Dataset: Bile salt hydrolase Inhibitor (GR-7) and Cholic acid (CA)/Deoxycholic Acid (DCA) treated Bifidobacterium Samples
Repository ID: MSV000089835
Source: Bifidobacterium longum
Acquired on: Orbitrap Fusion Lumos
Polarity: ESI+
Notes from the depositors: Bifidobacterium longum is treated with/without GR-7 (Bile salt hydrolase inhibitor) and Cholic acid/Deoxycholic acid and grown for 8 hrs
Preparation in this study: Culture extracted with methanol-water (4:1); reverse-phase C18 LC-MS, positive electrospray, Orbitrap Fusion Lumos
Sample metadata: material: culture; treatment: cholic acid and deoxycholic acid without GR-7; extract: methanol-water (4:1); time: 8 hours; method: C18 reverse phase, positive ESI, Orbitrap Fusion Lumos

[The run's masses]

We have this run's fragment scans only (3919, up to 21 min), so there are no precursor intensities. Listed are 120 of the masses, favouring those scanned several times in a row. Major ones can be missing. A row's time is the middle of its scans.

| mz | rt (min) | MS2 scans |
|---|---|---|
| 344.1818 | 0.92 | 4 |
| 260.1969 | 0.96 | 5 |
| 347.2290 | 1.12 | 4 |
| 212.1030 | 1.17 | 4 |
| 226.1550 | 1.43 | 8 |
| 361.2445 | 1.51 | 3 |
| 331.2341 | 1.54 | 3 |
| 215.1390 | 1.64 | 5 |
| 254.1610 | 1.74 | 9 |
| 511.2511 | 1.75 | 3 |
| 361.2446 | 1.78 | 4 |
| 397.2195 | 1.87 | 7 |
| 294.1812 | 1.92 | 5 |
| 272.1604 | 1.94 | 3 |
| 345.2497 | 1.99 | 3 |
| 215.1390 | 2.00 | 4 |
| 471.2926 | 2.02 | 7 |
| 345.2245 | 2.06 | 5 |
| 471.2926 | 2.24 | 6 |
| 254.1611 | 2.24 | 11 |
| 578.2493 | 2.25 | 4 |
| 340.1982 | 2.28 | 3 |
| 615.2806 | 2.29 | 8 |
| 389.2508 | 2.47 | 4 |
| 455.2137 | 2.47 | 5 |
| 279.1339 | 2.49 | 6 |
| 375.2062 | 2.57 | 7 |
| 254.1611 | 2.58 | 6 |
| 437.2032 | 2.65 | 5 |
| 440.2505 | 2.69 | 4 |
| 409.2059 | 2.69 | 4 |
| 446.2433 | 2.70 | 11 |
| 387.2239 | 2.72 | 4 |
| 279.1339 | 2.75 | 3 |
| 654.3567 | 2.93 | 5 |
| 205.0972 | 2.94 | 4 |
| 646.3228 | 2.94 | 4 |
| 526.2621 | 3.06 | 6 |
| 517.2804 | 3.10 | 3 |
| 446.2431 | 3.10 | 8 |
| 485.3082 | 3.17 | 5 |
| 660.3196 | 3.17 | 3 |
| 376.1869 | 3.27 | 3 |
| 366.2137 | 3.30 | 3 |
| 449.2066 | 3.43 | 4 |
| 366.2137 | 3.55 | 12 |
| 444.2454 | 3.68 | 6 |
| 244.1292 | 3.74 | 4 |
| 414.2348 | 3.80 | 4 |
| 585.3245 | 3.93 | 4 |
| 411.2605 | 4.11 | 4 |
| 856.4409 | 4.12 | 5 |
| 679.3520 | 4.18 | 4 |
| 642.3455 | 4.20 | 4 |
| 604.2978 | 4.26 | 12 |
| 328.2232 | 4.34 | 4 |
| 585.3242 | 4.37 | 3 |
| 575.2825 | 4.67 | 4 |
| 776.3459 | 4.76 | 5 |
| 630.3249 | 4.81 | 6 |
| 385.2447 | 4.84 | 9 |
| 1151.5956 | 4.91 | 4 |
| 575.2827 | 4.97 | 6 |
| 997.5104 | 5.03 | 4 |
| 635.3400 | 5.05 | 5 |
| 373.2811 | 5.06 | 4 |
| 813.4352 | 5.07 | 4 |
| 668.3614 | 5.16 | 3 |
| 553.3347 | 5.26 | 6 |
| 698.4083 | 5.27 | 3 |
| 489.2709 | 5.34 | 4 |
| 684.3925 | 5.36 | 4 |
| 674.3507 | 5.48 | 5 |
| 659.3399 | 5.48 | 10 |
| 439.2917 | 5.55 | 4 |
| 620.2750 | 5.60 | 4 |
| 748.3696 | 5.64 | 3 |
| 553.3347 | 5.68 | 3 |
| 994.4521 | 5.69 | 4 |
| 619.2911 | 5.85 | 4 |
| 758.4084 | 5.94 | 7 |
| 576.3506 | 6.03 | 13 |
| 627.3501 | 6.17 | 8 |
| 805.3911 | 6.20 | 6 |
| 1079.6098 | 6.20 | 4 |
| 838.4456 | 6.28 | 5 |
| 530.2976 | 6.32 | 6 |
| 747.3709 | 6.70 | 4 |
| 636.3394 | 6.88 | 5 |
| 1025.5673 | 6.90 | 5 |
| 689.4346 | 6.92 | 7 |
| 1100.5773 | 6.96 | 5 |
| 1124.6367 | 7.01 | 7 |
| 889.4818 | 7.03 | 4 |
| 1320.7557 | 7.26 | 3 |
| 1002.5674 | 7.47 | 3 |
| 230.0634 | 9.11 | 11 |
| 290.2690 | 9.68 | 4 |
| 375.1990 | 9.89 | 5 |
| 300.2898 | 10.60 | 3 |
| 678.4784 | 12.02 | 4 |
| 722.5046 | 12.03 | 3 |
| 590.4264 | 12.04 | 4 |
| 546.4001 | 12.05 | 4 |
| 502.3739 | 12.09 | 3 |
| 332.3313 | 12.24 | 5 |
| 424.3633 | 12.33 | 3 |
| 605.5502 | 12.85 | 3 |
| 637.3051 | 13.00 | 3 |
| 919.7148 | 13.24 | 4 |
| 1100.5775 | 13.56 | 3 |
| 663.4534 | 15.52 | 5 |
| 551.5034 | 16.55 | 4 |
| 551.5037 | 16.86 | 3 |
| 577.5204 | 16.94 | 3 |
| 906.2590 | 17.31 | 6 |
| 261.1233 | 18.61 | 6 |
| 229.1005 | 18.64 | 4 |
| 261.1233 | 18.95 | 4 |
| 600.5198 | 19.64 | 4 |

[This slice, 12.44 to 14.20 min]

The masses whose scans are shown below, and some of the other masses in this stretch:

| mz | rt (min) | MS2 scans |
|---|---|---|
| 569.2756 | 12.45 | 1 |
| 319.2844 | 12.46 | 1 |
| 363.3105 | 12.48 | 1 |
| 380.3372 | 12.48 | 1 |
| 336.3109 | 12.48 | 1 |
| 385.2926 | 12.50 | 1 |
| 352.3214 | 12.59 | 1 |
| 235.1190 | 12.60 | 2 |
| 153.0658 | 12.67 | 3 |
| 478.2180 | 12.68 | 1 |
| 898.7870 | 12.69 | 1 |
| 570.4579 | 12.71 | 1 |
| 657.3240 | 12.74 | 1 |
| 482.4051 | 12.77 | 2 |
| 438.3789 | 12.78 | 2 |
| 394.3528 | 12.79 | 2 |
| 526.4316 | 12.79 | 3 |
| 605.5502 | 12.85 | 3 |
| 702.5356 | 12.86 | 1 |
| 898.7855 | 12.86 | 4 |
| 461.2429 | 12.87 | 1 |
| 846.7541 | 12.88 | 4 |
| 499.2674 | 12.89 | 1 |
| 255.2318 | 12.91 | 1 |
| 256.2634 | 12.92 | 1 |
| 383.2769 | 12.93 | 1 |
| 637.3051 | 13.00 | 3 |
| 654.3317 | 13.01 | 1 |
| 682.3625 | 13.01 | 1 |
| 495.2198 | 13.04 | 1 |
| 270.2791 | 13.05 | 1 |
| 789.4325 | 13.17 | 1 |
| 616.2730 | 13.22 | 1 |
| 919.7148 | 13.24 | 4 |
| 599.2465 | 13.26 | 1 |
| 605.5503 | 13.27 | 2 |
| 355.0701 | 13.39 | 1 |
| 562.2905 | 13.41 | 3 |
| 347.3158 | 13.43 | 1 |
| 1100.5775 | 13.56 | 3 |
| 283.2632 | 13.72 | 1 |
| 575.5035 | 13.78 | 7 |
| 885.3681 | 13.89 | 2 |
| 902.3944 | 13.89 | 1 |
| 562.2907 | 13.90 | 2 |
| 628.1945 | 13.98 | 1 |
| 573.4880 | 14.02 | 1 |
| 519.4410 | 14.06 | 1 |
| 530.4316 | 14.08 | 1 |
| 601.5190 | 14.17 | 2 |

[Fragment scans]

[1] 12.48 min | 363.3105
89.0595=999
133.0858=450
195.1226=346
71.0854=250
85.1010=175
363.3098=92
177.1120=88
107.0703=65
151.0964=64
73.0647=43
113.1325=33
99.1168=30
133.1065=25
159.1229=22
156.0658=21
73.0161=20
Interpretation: The ion is C20H43O5+. (p = 1.00).
Assigned peaks:
71.0854 C5H11+
73.0647 C4H9O+
85.1010 C6H13+
107.0703 C4H11O3+
151.0964 C6H15O4+
195.1226 C8H19O5+
363.3098 C20H43O5+ (precursor)

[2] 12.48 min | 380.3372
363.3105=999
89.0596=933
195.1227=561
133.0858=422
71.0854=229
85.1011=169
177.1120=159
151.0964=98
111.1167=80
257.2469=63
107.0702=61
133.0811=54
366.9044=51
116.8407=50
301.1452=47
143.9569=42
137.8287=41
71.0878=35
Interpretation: Likely 3,6,9,12-Tetraoxatetracosan-1-ol, CCCCCCCCCCCCOCCOCCOCCOCCO or a close isomer (C20H42O5, [M+NH4]+). (p = 0.79). Class: Organooxygen compounds.
Assigned peaks:
71.0854 C5H11+
85.1011 C6H13+
107.0702 C4H11O3+
111.1167 C8H15+
151.0964 C6H15O4+
195.1227 C8H19O5+
363.3105 C20H43O5+ loss of NH3

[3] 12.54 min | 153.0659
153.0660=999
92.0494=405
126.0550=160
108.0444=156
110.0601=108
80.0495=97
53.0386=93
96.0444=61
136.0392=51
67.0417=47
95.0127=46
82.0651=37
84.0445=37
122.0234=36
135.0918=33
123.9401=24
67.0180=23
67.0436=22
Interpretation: [M+H]+ of C7H8N2O2; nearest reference Cn1ccc(=O)c(C(=N)O)c1, or a close isomer. Belongs to Organoheterocyclic compounds / Pyridines and derivatives.
Assigned peaks:
53.0386 C4H5+
67.0180 C4H3O+ loss of C3H6N2O
80.0495 C5H6N+ loss of C2H3NO2
84.0445 C4H6NO+ loss of C3H3NO
92.0494 C6H6N+ loss of CH3NO2
95.0127 C5H3O2+ loss of C2H6N2
108.0444 C6H6NO+ loss of CH3NO
136.0392 C7H6NO2+ loss of NH3
153.0660 C7H9N2O2+ (precursor)

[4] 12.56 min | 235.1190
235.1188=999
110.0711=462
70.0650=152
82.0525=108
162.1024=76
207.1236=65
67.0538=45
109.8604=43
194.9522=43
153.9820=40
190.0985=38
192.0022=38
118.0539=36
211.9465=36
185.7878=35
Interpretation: The ion is C11H15N4O2+. (p = 1.00). Class: Carboxylic acids and derivatives.
Assigned peaks:
67.0538 C5H7+
70.0650 C4H8N+
110.0711 C5H8N3+
162.1024 C9H12N3+ loss of C2H3NO2
207.1236 C10H15N4O+ loss of CO
235.1188 C11H15N4O2+ (precursor)

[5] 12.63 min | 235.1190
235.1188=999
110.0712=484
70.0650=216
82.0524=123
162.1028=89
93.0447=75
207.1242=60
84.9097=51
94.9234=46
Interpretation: C11H14N4O2, seen as [M+H]+. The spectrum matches Cyclo(his-pro), c1(CC2NC(=O)C3CCCN3C2=O)cnc[nH]1 (MSI level 2). Compound class: Organic acids and derivatives / Carboxylic acids and derivatives.
Assigned peaks:
70.0650 C4H8N+
93.0447 C5H5N2+
110.0712 C5H8N3+
162.1028 C9H12N3+ loss of C2H3NO2
207.1242 C10H15N4O+ loss of CO
235.1188 C11H15N4O2+ (precursor)

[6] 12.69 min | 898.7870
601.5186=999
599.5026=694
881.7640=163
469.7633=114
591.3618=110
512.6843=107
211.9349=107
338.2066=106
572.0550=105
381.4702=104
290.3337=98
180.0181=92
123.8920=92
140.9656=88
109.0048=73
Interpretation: [M+NH4]+ of TG 54:5, C57H100O6 (rule-based lipid annotation).
Assigned peaks:
599.5026 C39H67O4+
601.5186 C39H69O4+

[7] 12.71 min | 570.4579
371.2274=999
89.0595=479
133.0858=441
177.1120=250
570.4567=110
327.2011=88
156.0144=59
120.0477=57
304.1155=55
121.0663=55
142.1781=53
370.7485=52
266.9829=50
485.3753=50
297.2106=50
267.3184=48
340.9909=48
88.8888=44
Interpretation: Likely formula C29H60O9 ([M+NH4]+, ion C29H64NO9+). (p = 0.91).
Structure candidates for C29H60O9 [M+NH4]+, most likely first:
CCCCCCCCCCCC(C)OCCOCCOCCOCCOCCOCCOCCOCCO, p=0.23
CCCCCCCCCCCCCOCCOCCOCCOCCOCCOCCOCCOCCO, p=0.06
CCCCCCC(CCCCCC)OCCOCCOCCOCCOCCOCCOCCOCCO (in silico), p=0.03
none of these, p=0.68
Assigned peaks:
89.0595 C4H9O2+
133.0858 C6H13O3+
156.0144 C2H6NO7+
177.1120 C8H17O4+
327.2011 C14H31O8+
371.2274 C16H35O9+
570.4567 C29H64NO9+ (precursor)

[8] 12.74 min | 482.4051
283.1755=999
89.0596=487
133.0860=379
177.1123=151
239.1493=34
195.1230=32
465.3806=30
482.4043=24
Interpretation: Likely formula C25H52O7 ([M+NH4]+, ion C25H56NO7+). (p = 0.91). Class: Organooxygen compounds.
Structure candidates for C25H52O7 [M+NH4]+, most likely first:
CCCCCCCCCCCCCOCCOCCOCCOCCOCCOCCO, p=0.28
CCCCCCCCCCCC(C)OCCOCCOCCOCCOCCOCCO (in silico), p=0.06
none of these, p=0.66
Assigned peaks:
283.1755 C12H27O7+
482.4043 C25H56NO7+ (precursor)

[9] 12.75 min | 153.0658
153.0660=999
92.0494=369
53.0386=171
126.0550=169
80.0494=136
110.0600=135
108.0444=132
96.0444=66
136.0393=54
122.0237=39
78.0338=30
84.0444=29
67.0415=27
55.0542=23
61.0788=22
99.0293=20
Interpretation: [M+H]+ of C7H8N2O2: N1-Methyl-2-pyridone-5-carboxamide, Cn1cc(C(N)=O)ccc1=O, or an isomer much like it. (p = 0.96). Class: Pyridines and derivatives.
Structure candidates for C7H8N2O2 [M+H]+, most likely first:
N1-Methyl-2-pyridone-5-carboxamide, Cn1cc(C(N)=O)ccc1=O, p=0.48
none of these, p=0.52
Assigned peaks:
53.0386 C4H5+
55.0542 C4H7+ loss of C3H2N2O2
78.0338 C5H4N+ loss of C2H5NO2
80.0494 C5H6N+ loss of C2H3NO2
84.0444 C4H6NO+ loss of C3H3NO
92.0494 C6H6N+ loss of CH3NO2
96.0444 C5H6NO+ loss of C2H3NO
108.0444 C6H6NO+ loss of CH3NO
110.0600 C6H8NO+ loss of HNCO
122.0237 C6H4NO2+ loss of CH5N
126.0550 C6H8NO2+ loss of HCN
136.0393 C7H6NO2+ loss of NH3
153.0660 C7H9N2O2+ (precursor)

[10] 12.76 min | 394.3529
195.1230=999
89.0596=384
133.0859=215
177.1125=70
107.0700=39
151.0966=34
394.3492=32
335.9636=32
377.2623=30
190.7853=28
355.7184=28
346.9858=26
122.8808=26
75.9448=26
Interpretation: Likely formula C21H44O5 ([M+NH4]+, ion C21H48NO5+). (p = 0.97). Class: Organooxygen compounds.
Structure candidates for C21H44O5 [M+NH4]+, most likely first:
2-[2-[2-(2-tridecoxyethoxy)ethoxy]ethoxy]ethanol, CCCCCCCCCCCCCOCCOCCOCCOCCO, p=0.13
2-[2-[2-(2-tridecan-7-yloxyethoxy)ethoxy]ethoxy]ethanol, CCCCCCC(CCCCCC)OCCOCCOCCOCCO, p=0.06
CCCCCCCCCCCC(C)OCCOCCOCCOCCO (in silico), p=0.04
none of these, p=0.77
Assigned peaks:
195.1230 C8H19O5+
394.3492 C21H48NO5+ (precursor)

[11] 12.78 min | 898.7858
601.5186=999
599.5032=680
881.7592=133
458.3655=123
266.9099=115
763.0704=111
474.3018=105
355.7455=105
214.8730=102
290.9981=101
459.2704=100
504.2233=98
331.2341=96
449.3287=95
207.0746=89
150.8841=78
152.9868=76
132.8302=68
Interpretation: triacylglycerol; TG 54:5; C57H100O6; [M+NH4]+.
Assigned peaks:
599.5032 C39H67O4+
601.5186 C39H69O4+
881.7592 C57H101O6+ loss of NH3

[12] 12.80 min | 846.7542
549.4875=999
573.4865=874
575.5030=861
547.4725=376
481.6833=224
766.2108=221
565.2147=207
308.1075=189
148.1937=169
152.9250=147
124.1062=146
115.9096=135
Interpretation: Level 3: TG 50:3 | C53H96O6 | [M+NH4]+. Sum composition; the individual chains are not resolved.
Assigned peaks:
547.4725 C35H63O4+
549.4875 C35H65O4+
573.4865 C37H65O4+
575.5030 C37H67O4+

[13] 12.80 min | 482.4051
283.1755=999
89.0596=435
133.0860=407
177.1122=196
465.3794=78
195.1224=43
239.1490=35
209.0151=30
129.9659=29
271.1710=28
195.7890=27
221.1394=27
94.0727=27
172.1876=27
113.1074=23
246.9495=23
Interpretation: Likely formula C25H52O7 ([M+NH4]+, ion C25H56NO7+). (p = 0.90). Class: Organooxygen compounds.
Structure candidates for C25H52O7 [M+NH4]+, most likely first:
CCCCCCCCCCCCCOCCOCCOCCOCCOCCOCCO, p=0.28
CCCCCCCCCCCC(C)OCCOCCOCCOCCOCCOCCO (in silico), p=0.06
none of these, p=0.66
Assigned peaks:
195.1224 C8H19O5+
283.1755 C12H27O7+
465.3794 C25H53O7+ loss of NH3

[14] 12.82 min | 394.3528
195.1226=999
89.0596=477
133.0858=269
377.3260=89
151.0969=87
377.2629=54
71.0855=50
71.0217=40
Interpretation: Likely formula C21H44O5 ([M+NH4]+, ion C21H48NO5+). (p = 0.97). Class: Organooxygen compounds.
Structure candidates for C21H44O5 [M+NH4]+, most likely first:
2-[2-[2-(2-tridecoxyethoxy)ethoxy]ethoxy]ethanol, CCCCCCCCCCCCCOCCOCCOCCOCCO, p=0.13
2-[2-[2-(2-tridecan-7-yloxyethoxy)ethoxy]ethoxy]ethanol, CCCCCCC(CCCCCC)OCCOCCOCCOCCO, p=0.06
CCCCCCCCCCCC(C)OCCOCCOCCOCCO (in silico), p=0.04
none of these, p=0.77
Assigned peaks:
71.0855 C5H11+
151.0969 C6H15O4+
195.1226 C8H19O5+
377.3260 C21H45O5+ loss of NH3

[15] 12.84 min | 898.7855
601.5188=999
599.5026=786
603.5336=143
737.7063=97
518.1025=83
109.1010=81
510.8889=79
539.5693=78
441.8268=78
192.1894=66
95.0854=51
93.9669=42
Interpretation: [M+NH4]+ of TG 54:5, C57H100O6 (rule-based lipid annotation).
Assigned peaks:
95.0854 C7H11+
109.1010 C8H13+
599.5026 C39H67O4+
601.5188 C39H69O4+
603.5336 C39H71O4+

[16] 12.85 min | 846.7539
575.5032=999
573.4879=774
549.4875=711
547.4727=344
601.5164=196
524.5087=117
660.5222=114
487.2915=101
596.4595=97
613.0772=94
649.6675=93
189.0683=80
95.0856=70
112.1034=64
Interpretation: [M+NH4]+ of TG 50:3, C53H96O6 (rule-based lipid annotation).
Assigned peaks:
95.0856 C7H11+
547.4727 C35H63O4+
549.4875 C35H65O4+
573.4879 C37H65O4+
575.5032 C37H67O4+

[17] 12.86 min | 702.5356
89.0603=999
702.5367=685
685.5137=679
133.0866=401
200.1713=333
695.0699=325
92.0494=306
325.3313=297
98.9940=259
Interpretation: Tentative composition C35H76NO12+.

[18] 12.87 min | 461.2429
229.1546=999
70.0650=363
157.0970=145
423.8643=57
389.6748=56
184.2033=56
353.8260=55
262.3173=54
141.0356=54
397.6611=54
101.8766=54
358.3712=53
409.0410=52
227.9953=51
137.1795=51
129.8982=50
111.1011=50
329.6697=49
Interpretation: Fragments with one fitting formula: 157.0970 C7H13N2O2+, 70.0650 C4H8N+. Commonly read as 70.0650 (proline immonium), though other structures fit.

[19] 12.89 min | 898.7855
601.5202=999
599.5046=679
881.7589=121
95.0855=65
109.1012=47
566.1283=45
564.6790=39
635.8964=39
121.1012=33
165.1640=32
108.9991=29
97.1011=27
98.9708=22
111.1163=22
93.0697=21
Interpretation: triacylglycerol; TG 54:5; C57H100O6; [M+NH4]+.
Assigned peaks:
95.0855 C7H11+
109.1012 C8H13+
599.5046 C39H67O4+
601.5202 C39H69O4+
881.7589 C57H101O6+ loss of NH3

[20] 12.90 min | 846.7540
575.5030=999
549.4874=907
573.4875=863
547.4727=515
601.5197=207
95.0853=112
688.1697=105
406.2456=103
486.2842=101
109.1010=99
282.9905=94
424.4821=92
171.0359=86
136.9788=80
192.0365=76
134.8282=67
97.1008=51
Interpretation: [M+NH4]+ of TG 50:3, C53H96O6 (rule-based lipid annotation).
Assigned peaks:
95.0853 C7H11+
97.1008 C7H13+
109.1010 C8H13+
547.4727 C35H63O4+
549.4874 C35H65O4+
573.4875 C37H65O4+
575.5030 C37H67O4+
601.5197 C39H69O4+

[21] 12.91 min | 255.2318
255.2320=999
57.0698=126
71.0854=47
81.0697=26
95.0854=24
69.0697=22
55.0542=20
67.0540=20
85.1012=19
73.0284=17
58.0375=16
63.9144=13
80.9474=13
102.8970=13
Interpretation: The ion is C16H31O2+. (p = 1.00). Class: Fatty Acyls.
Structure candidates for C16H32O3 [M+H-H2O]+, most likely first:
2-hydroxyethyl tetradecanoate, CCCCCCCCCCCCCC(=O)OCCO, p=0.26
none of these, p=0.74
Assigned peaks:
55.0542 C4H7+
57.0698 C4H9+
67.0540 C5H7+
69.0697 C5H9+
71.0854 C5H11+
73.0284 C3H5O2+
81.0697 C6H9+
85.1012 C6H13+
95.0854 C7H11+
255.2320 C16H31O2+ (precursor)

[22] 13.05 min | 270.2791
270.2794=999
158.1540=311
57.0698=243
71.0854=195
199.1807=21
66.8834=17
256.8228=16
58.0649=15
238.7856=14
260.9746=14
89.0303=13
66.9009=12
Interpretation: Likely formula C17H35NO ([M+H]+, ion C17H36NO+). (p = 0.97).
Structure candidates for C17H35NO [M+H]+, most likely first:
N,N-bis(2-ethylhexyl)formamide, CCCCC(CC)CN(C=O)CC(CC)CCCC, p=0.28
N,N-dioctylformamide, CCCCCCCCN(C=O)CCCCCCCC, p=0.06
N-octylnonanamide, CCCCCCCCNC(=O)CCCCCCCC, p=0.04
none of these, p=0.62
Assigned peaks:
57.0698 C4H9+
58.0649 C3H8N+
71.0854 C5H11+
158.1540 C9H20NO+
270.2794 C17H36NO+ (precursor)

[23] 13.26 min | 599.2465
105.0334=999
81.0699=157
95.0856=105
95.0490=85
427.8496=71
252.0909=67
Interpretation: Tentative composition C36H39O6S+. This ion alone may not settle the call. (p = 0.72).
Assigned peaks:
81.0699 C6H9+
95.0490 C6H7O+
95.0856 C7H11+
105.0334 C7H5O+

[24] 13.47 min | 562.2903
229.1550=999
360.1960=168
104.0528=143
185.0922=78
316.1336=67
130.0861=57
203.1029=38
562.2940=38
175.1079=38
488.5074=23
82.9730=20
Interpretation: Likely formula C24H43N5O8S ([M+H]+, ion C24H44N5O8S+). (p = 0.89).
Assigned peaks:
104.0528 C4H10NS+
130.0861 C6H12NO2+
185.0922 C8H13N2O3+
229.1550 C11H21N2O3+
562.2940 C24H44N5O8S+ (precursor)

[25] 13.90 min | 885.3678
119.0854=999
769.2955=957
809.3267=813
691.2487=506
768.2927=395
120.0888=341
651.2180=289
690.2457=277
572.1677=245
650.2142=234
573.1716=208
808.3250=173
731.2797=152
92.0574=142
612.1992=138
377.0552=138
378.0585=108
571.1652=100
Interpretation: Tentative composition C53H59O8P2+. A better scan would help confirm this.

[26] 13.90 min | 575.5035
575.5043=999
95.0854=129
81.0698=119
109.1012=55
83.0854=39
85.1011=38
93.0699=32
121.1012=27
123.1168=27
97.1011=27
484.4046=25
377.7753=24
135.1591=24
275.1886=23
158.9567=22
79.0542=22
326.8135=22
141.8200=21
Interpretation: Tentative composition C37H67O4+.
Assigned peaks:
79.0542 C6H7+
81.0698 C6H9+
83.0854 C6H11+
85.1011 C6H13+
93.0699 C7H9+
95.0854 C7H11+
97.1011 C7H13+
109.1012 C8H13+
121.1012 C9H13+
123.1168 C9H15+
575.5043 C37H67O4+ (precursor)

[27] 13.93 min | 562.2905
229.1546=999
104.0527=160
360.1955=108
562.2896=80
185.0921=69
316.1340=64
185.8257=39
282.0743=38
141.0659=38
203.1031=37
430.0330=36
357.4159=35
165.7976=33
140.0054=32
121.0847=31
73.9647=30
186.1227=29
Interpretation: Likely formula C24H43N5O8S ([M+H]+, ion C24H44N5O8S+). (p = 0.87).
Assigned peaks:
104.0527 C4H10NS+
185.0921 C8H13N2O3+
229.1546 C11H21N2O3+
360.1955 C16H30N3O4S+
562.2896 C24H44N5O8S+ (precursor)

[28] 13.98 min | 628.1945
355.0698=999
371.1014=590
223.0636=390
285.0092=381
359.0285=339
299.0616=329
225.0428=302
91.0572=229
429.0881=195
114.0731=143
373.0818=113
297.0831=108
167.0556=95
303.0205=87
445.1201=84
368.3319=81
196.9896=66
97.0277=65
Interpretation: Reads as siloxane background ion. (p = 0.95)

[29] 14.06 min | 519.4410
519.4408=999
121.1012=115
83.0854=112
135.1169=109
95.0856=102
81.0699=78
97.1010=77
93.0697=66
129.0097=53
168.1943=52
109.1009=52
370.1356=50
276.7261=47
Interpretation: Tentative composition C33H59O4+. (p = 0.61).
Assigned peaks:
81.0699 C6H9+
83.0854 C6H11+
93.0697 C7H9+
95.0856 C7H11+
97.1010 C7H13+
109.1009 C8H13+
121.1012 C9H13+
135.1169 C10H15+
519.4408 C33H59O4+ (precursor)

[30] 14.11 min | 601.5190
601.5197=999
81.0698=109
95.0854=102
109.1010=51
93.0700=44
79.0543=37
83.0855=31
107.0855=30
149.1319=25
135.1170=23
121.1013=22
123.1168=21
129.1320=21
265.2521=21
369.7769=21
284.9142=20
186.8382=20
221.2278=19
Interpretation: Likely formula C39H70O5 ([M+H-H2O]+, ion C39H69O4+). (p = 0.90). Class: Glycerolipids.
Assigned peaks:
79.0543 C6H7+
81.0698 C6H9+
83.0855 C6H11+
93.0700 C7H9+
95.0854 C7H11+
107.0855 C8H11+
109.1010 C8H13+
121.1013 C9H13+
123.1168 C9H15+
135.1170 C10H15+
149.1319 C11H17+
265.2521 C18H33O+
601.5197 C39H69O4+ (precursor)

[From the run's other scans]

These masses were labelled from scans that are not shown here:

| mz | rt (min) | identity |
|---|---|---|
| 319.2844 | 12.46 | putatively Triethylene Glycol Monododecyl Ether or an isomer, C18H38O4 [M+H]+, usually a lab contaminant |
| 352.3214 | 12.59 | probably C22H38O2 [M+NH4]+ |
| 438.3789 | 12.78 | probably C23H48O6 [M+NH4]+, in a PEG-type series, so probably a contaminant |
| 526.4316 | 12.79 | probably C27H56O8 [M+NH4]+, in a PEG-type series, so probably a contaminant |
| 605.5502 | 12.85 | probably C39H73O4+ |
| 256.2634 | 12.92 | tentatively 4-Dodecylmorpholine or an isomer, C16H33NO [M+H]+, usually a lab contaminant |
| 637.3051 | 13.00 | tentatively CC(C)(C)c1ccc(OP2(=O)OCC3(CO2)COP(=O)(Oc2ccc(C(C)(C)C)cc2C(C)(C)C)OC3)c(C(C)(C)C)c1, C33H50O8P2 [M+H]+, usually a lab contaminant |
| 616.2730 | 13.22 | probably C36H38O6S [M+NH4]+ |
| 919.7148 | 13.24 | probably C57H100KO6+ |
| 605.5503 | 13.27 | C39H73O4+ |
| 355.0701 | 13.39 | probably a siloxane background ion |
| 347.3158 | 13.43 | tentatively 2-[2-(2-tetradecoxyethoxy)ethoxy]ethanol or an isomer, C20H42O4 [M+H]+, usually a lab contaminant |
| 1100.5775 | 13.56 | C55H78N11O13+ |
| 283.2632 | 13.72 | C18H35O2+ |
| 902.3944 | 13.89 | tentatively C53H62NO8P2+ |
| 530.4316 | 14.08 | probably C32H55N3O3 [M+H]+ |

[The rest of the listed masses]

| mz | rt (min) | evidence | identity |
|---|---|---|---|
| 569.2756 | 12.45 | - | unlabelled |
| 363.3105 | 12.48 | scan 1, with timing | probably [M+H]+ of the molecule that gives 380.3372 (likely 3,6,9,12-Tetraoxatetracosan-1-ol or an isomer), usually a lab contaminant |
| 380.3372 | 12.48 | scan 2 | likely 3,6,9,12-Tetraoxatetracosan-1-ol or an isomer, C20H42O5 [M+NH4]+, usually a lab contaminant |
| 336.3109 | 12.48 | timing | probably [M+NH4]+ of the molecule that gives 319.2844 (putatively Triethylene Glycol Monododecyl Ether or an isomer), usually a lab contaminant |
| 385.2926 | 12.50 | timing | probably [M+Na]+ of the molecule that gives 380.3372 (likely 3,6,9,12-Tetraoxatetracosan-1-ol or an isomer), usually a lab contaminant |
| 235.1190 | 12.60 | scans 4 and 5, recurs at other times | putatively Cyclo(his-pro), C11H14N4O2 [M+H]+ (perhaps background, or a peak's tail) |
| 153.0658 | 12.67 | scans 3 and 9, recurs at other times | N1-Methyl-2-pyridone-5-carboxamide or an isomer, C7H8N2O2 [M+H]+ (perhaps background, or a peak's tail) |
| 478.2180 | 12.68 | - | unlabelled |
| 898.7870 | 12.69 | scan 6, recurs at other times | TG 54:5, C57H100O6 [M+NH4]+ (perhaps background, or a peak's tail) |
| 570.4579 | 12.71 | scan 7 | probably C29H60O9 [M+NH4]+, in a PEG-type series, so probably a contaminant |
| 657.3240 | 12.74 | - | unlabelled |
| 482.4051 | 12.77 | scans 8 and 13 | probably C25H52O7 [M+NH4]+, in a PEG-type series, so probably a contaminant |
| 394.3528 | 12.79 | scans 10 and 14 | probably C21H44O5 [M+NH4]+, in a PEG-type series, so probably a contaminant |
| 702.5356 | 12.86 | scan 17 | tentatively C35H76NO12+ |
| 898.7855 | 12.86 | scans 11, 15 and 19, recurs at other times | TG 54:5, C57H100O6 [M+NH4]+ (perhaps background, or a peak's tail) |
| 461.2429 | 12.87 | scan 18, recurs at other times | unlabelled (perhaps background, or a peak's tail) |
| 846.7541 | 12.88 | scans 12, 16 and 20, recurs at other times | TG 50:3, C53H96O6 [M+NH4]+ (perhaps background, or a peak's tail) |
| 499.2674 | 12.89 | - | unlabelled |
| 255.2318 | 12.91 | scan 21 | C16H31O2+ |
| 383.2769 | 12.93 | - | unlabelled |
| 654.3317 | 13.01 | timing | probably [M+NH4]+ of the molecule that gives 637.3051 (C33H50O8P2), usually a lab contaminant |
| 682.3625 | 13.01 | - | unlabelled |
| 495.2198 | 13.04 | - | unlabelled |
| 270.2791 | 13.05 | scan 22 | probably C17H35NO [M+H]+ |
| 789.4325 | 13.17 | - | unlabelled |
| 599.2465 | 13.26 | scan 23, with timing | probably [M+H]+ of the molecule that gives 616.2730 (C36H38O6S) |
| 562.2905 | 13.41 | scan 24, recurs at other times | probably C24H43N5O8S [M+H]+ (perhaps background, or a peak's tail) |
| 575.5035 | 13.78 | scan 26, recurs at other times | tentatively C37H67O4+ (perhaps background, or a peak's tail) |
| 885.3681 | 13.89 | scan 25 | tentatively C53H59O8P2+ |
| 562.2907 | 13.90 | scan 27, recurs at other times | probably C24H43N5O8S [M+H]+ (perhaps background, or a peak's tail) |
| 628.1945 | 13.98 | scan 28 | probably a siloxane background ion |
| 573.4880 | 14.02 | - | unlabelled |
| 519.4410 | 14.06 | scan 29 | tentatively C33H59O4+ |
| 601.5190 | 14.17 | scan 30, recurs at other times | probably C39H70O5 [M+H-H2O]+ (perhaps background, or a peak's tail) |

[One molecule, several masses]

- At 12.46 min, 2 masses probably come from one molecule, putatively Triethylene Glycol Monododecyl Ether or an isomer (C18H38O4), usually a lab contaminant: 319.2844 [M+H]+ and 336.3109 [M+NH4]+.
- At 12.48 min, 3 masses probably come from one molecule, likely 3,6,9,12-Tetraoxatetracosan-1-ol or an isomer (C20H42O5), usually a lab contaminant: 380.3372 [M+NH4]+, 363.3105 [M+H]+ and 385.2926 [M+Na]+.
- At 13.00 min, 2 masses probably come from one molecule, tentatively CC(C)(C)c1ccc(OP2(=O)OCC3(CO2)COP(=O)(Oc2ccc(C(C)(C)C)cc2C(C)(C)C)OC3)c(C(C)(C)C)c1 (C33H50O8P2), usually a lab contaminant: 637.3051 [M+H]+ and 654.3317 [M+NH4]+.
- At 13.22 min, 2 masses probably come from one molecule, C36H38O6S: 616.2730 [M+NH4]+ and 599.2465 [M+H]+.